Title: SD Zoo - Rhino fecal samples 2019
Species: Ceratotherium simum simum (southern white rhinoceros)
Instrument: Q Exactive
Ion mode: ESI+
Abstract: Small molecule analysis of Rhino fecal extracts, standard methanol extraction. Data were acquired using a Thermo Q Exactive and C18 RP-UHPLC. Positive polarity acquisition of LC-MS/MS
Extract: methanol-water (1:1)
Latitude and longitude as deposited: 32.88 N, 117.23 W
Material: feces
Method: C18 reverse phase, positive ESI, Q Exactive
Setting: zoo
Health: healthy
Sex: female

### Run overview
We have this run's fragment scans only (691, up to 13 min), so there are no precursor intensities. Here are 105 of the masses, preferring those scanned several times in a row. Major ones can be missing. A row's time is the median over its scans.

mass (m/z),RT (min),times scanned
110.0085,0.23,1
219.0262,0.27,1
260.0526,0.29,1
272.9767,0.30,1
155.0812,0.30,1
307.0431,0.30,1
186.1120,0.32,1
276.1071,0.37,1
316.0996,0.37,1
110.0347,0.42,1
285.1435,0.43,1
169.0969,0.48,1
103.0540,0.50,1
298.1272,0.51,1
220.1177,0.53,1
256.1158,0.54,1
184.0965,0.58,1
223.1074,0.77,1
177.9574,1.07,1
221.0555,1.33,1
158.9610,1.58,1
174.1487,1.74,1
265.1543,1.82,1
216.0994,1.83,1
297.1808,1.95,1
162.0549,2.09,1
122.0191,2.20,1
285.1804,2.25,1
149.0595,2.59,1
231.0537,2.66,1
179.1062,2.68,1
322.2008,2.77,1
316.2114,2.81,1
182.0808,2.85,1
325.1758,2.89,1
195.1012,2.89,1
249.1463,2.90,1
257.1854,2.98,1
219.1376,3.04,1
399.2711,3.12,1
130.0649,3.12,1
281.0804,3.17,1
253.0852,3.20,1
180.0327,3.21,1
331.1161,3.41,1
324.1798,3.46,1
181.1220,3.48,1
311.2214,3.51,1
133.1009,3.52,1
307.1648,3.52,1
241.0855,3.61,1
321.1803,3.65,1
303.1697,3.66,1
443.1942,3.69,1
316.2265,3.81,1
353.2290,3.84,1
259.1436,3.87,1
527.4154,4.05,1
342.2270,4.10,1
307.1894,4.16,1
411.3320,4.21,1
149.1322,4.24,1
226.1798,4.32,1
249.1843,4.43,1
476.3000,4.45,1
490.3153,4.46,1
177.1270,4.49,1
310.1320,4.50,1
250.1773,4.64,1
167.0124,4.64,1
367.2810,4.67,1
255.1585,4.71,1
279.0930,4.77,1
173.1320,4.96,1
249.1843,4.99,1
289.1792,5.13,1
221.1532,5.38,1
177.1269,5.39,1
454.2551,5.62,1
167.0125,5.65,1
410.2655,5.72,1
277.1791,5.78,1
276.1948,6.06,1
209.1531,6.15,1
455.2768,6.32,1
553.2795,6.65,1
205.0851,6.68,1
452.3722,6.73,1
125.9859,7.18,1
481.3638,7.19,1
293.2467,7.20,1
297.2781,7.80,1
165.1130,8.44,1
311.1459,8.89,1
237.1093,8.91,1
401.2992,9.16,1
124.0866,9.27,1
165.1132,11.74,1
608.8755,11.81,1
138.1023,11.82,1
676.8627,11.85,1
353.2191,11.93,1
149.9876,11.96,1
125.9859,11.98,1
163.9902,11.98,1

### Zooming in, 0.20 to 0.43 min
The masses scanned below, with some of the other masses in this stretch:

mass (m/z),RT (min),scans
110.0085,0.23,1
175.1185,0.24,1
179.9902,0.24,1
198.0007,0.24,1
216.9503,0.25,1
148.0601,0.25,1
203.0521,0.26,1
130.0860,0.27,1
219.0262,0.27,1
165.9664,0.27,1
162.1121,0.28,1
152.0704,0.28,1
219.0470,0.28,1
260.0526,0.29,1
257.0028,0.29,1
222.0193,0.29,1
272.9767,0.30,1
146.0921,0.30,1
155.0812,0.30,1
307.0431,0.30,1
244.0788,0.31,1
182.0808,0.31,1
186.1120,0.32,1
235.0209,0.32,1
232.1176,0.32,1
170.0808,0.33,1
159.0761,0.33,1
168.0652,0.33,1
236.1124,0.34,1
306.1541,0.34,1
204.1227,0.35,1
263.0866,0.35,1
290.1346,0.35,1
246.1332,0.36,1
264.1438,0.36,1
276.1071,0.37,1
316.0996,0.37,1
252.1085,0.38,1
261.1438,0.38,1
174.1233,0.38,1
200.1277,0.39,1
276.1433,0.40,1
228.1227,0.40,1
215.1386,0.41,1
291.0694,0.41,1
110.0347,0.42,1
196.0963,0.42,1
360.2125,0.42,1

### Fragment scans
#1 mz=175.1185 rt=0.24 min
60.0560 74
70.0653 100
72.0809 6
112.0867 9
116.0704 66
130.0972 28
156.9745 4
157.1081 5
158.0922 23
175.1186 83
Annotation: [M+H]+ of Arginine (C6H14N4O2); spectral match. N(CCCC(N)C(=O)O)C(=N)N. (Organic acids and derivatives / Carboxylic acids and derivatives)

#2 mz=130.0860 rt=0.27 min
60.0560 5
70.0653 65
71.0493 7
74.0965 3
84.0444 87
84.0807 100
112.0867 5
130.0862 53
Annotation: The ion is C6H12NO2+. Class: Carboxylic acids and derivatives.

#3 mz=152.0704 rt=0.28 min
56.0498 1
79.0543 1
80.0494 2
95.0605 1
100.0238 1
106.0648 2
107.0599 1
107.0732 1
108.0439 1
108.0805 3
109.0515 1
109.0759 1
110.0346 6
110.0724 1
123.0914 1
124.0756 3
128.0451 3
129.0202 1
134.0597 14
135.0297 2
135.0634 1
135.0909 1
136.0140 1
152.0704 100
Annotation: The ion is C8H10NO2+.

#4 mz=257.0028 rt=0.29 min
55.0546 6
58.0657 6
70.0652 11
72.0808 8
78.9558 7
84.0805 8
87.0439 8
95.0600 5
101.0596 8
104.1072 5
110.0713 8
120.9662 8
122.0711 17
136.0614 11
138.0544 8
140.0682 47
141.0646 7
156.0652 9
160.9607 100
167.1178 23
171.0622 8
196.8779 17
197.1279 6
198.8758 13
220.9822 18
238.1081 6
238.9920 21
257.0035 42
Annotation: Precursor loses H2O to 238.9920, 2 H2O to 220.9822. Low-mass fragments fit 55.0546 C4H7+. No formula scored well. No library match.

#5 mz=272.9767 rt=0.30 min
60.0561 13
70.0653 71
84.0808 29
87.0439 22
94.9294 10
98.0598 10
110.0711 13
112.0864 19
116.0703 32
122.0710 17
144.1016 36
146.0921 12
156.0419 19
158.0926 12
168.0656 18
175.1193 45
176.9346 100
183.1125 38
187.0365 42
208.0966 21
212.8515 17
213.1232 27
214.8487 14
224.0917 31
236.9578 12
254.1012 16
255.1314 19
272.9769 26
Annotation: Low-mass fragments fit 70.0653 C4H8N+. Possible markers: 70.0653 (proline immonium). No formula scored well. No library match.

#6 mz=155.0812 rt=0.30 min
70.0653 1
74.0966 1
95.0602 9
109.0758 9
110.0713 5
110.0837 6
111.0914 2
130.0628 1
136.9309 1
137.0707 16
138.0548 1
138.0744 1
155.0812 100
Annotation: Likely formula C7H10N2O2 ([M+H]+, ion C7H11N2O2+).
Chance of each structure for C7H10N2O2 [M+H]+:
3-(1-methylimidazol-4-yl)propanoic acid, Cn1cnc(CCC(=O)O)c1, p=0.13
none of these, p=0.87

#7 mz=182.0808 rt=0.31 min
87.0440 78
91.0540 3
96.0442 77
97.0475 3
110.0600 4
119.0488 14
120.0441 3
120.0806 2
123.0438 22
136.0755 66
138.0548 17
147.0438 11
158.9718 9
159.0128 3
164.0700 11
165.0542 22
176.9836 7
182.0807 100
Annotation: The ion is C9H12NO3+.

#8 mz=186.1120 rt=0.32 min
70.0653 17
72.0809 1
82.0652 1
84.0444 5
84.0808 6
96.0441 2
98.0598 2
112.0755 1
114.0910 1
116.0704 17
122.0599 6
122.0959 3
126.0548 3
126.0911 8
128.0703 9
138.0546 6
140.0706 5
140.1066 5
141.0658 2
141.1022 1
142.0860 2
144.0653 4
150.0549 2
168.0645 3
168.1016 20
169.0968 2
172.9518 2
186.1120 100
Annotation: The ion is C9H16NO3+.

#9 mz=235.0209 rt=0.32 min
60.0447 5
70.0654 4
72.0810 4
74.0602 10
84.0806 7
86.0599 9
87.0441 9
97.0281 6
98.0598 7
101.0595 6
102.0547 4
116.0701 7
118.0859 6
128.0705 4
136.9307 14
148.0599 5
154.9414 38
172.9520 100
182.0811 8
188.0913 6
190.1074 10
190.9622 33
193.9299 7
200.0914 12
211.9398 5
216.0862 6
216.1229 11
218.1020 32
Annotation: Low-mass fragments fit 97.0281 C5H5O2+, 86.0599 C4H8NO+, 74.0602 C3H8NO+. No formula scored well. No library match.

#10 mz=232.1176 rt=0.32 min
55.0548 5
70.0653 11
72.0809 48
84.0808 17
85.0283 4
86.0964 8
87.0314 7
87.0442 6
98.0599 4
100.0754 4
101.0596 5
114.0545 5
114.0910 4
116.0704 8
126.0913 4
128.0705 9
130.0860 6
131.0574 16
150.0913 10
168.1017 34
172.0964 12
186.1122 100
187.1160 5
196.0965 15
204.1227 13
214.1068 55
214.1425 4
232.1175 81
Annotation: The ion is C10H18NO5+. Class: Carboxylic acids and derivatives.
Chance of each structure:
CC(C)C(NCC(=O)C(O)C(O)CO)C(=O)O as [M+H-H2O]+, p=0.08
CC(C)C(C(=O)O)N1CC(O)CC1C(=O)O as [M+H]+, p=0.05
none of these, p=0.87

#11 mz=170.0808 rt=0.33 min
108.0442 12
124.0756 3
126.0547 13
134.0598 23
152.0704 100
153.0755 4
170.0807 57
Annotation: Precursor loses H2O to 152.0704, 2 H2O to 134.0598. [M+H]+ of C8H11NO3, probably pyridoxine, Cc1ncc(CO)c(CO)c1O. Class: Pyridines and derivatives.
Chance of each structure for C8H11NO3 [M+H]+:
pyridoxine, Cc1ncc(CO)c(CO)c1O, p=0.80
none of these, p=0.20

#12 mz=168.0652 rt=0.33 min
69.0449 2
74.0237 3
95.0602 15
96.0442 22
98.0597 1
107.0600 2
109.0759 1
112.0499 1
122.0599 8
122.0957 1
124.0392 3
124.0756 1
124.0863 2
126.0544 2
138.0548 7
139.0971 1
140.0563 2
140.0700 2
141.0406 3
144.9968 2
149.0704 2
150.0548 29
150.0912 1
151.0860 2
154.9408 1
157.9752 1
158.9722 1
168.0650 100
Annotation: The ion is C8H10NO3+.

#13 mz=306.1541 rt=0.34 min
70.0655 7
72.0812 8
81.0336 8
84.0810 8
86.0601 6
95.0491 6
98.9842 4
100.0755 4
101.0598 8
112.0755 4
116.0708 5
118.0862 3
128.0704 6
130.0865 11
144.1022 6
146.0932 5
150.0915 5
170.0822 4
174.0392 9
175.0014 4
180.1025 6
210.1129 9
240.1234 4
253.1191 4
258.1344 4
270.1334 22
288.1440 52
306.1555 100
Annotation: The ion is C13H24NO7+.

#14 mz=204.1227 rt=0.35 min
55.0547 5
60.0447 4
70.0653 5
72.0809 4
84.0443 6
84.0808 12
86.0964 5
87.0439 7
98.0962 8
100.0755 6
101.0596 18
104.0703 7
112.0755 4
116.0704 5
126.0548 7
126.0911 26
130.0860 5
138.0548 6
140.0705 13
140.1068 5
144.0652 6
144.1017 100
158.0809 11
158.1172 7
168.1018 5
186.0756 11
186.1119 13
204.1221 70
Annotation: The ion is C9H18NO4+.

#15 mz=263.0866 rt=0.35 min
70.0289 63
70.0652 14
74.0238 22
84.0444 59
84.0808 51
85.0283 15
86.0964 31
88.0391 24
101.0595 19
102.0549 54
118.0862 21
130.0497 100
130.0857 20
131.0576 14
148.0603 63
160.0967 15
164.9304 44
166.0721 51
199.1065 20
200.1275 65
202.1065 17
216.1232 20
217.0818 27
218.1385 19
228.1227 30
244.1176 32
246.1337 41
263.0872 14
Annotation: Precursor loses CH2O2 to 217.0818. Likely formula C9H14N2O7 ([M+H]+, ion C9H15N2O7+).
Chance of each structure for C9H14N2O7 [M+H]+:
NC(CCC(=O)O)C(=O)NC(CC(=O)O)C(=O)O, p=0.14
Glutamylaspartate, NC(CCC(=O)NC(CC(=O)O)C(=O)O)C(=O)O, p=0.12
Asp-Glu, NC(CC(=O)O)C(=O)NC(CCC(=O)O)C(=O)O, p=0.11
beta-Asp-Glu, NC(CC(=O)NC(CCC(=O)O)C(=O)O)C(=O)O, p=0.06
none of these, p=0.57

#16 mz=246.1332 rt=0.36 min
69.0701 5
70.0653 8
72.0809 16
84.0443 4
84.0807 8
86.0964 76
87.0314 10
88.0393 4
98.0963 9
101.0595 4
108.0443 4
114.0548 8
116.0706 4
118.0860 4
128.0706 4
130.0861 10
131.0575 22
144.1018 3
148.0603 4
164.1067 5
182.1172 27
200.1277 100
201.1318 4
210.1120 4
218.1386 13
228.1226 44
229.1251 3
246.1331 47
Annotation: The ion is C11H20NO5+. Class: Carboxylic acids and derivatives.

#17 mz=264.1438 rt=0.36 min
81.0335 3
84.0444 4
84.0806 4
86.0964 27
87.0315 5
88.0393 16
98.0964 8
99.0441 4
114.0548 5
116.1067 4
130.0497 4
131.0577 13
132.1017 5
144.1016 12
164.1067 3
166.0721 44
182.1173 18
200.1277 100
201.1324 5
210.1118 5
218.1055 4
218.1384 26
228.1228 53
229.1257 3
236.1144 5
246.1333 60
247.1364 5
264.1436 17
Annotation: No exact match. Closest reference: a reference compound, CC(C)CC(NC(C=O)C(O)C(O)C(O)CO)C(=O)O ([M+H]+ 294.1547), shifted by -30.0106 (-CH2O). That gives C11H21NO6 ([M+H]+). Treat the relationship as a lead only.

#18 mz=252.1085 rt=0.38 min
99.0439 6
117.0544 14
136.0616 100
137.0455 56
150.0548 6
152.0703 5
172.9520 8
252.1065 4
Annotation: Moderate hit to Deoxyadenosine, OC1CC(n2cnc3c(N)ncnc32)OC1CO; C10H13N5O3 as [M+H]+. The formula is firmer than the structure. Ambiguous: cordycepin (Nc1ncnc2c1ncn2C1OC(CO)CC1O) fits too. Compound class: Purine nucleosides.

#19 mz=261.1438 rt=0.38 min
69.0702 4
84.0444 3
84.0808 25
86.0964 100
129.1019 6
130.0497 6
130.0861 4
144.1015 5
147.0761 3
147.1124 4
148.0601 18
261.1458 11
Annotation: Likely formula C11H20N2O5 ([M+H]+, ion C11H21N2O5+). Class: Carboxylic acids and derivatives.
Chance of each structure for C11H20N2O5 [M+H]+:
Leu-Glu, CC(C)CC(N)C(=O)NC(CCC(=O)O)C(=O)O, p=0.11
Isoleucylglutamate, CCC(C)C(N)C(=O)NC(CCC(=O)O)C(=O)O, p=0.05
none of these, p=0.84

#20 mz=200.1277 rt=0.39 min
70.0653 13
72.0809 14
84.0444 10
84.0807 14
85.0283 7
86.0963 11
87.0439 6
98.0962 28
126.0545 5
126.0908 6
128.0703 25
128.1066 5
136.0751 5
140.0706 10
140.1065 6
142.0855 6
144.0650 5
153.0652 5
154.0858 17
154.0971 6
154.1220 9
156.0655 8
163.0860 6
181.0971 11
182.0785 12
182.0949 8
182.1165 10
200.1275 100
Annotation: The ion is C10H18NO3+.

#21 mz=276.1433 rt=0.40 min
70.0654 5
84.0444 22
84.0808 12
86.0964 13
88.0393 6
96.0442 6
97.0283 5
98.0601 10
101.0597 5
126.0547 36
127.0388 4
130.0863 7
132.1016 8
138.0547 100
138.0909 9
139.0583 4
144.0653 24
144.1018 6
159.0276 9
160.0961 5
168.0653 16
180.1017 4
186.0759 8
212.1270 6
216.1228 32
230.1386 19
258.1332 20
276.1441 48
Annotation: The ion is C12H22NO6+. Class: Carboxylic acids and derivatives.
Chance of each structure for C12H23NO7 [M+H-H2O]+:
CC(C)CC(NC(C=O)C(O)C(O)C(O)CO)C(=O)O, p=0.25
CC(C)CC(NCC(=O)C(O)C(O)C(O)CO)C(=O)O, p=0.06
none of these, p=0.69

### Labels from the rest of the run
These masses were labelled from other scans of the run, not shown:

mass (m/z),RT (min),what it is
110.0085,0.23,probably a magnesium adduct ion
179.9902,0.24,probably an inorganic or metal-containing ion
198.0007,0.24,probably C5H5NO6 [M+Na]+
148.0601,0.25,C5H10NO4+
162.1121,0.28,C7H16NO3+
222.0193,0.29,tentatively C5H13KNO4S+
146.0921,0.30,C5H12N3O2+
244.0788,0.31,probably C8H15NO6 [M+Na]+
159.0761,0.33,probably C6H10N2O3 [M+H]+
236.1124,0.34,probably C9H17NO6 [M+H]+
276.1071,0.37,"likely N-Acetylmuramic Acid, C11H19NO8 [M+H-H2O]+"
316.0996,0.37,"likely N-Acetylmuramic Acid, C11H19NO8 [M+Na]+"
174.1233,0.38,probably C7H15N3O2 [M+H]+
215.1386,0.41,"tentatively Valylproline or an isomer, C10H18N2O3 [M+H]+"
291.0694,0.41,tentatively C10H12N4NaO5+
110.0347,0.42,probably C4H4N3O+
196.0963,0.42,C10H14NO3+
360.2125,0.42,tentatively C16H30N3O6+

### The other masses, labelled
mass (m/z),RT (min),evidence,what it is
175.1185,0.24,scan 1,"putatively Arginine, C6H14N4O2 [M+H]+"
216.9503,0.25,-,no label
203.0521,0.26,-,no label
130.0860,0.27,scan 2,C6H12NO2+
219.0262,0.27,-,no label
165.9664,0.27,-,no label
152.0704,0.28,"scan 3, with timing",probably [M+H-H2O]+ of the molecule that gives 170.0808 (likely pyridoxine)
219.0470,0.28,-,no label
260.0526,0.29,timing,probably [M+K]+ of the molecule that gives 244.0788 (C8H15NO6)
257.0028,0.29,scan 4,no label
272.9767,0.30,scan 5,no label
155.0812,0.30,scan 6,probably C7H10N2O2 [M+H]+
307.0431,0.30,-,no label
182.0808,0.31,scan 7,C9H12NO3+
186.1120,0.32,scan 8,C9H16NO3+
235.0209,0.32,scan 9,no label
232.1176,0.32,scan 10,C10H18NO5+
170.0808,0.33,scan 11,"likely pyridoxine, C8H11NO3 [M+H]+"
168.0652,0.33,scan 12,C8H10NO3+
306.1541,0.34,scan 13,C13H24NO7+
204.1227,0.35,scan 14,C9H18NO4+
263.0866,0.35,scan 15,probably C9H14N2O7 [M+H]+
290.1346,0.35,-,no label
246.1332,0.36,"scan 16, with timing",probably [M+H-H2O]+ of the molecule that gives 264.1438 (C11H21NO6)
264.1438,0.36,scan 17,probably C11H21NO6 [M+H]+
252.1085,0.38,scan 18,"tentatively Deoxyadenosine or an isomer, C10H13N5O3 [M+H]+"
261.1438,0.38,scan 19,probably C11H20N2O5 [M+H]+
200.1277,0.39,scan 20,C10H18NO3+
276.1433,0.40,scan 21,C12H22NO6+
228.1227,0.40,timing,probably [M+H-2H2O]+ of the molecule that gives 264.1438 (C11H21NO6)

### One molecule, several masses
- At 0.31 min, 2 masses probably come from one molecule, C8H15NO6: 244.0788 [M+Na]+ and 260.0526 [M+K]+.
- At 0.33 min, 2 masses probably come from one molecule, likely pyridoxine (C8H11NO3): 170.0808 [M+H]+ and 152.0704 [M+H-H2O]+.
- At 0.36 min, 3 masses probably come from one molecule, C11H21NO6: 264.1438 [M+H]+, 246.1332 [M+H-H2O]+ and 228.1227 [M+H-2H2O]+.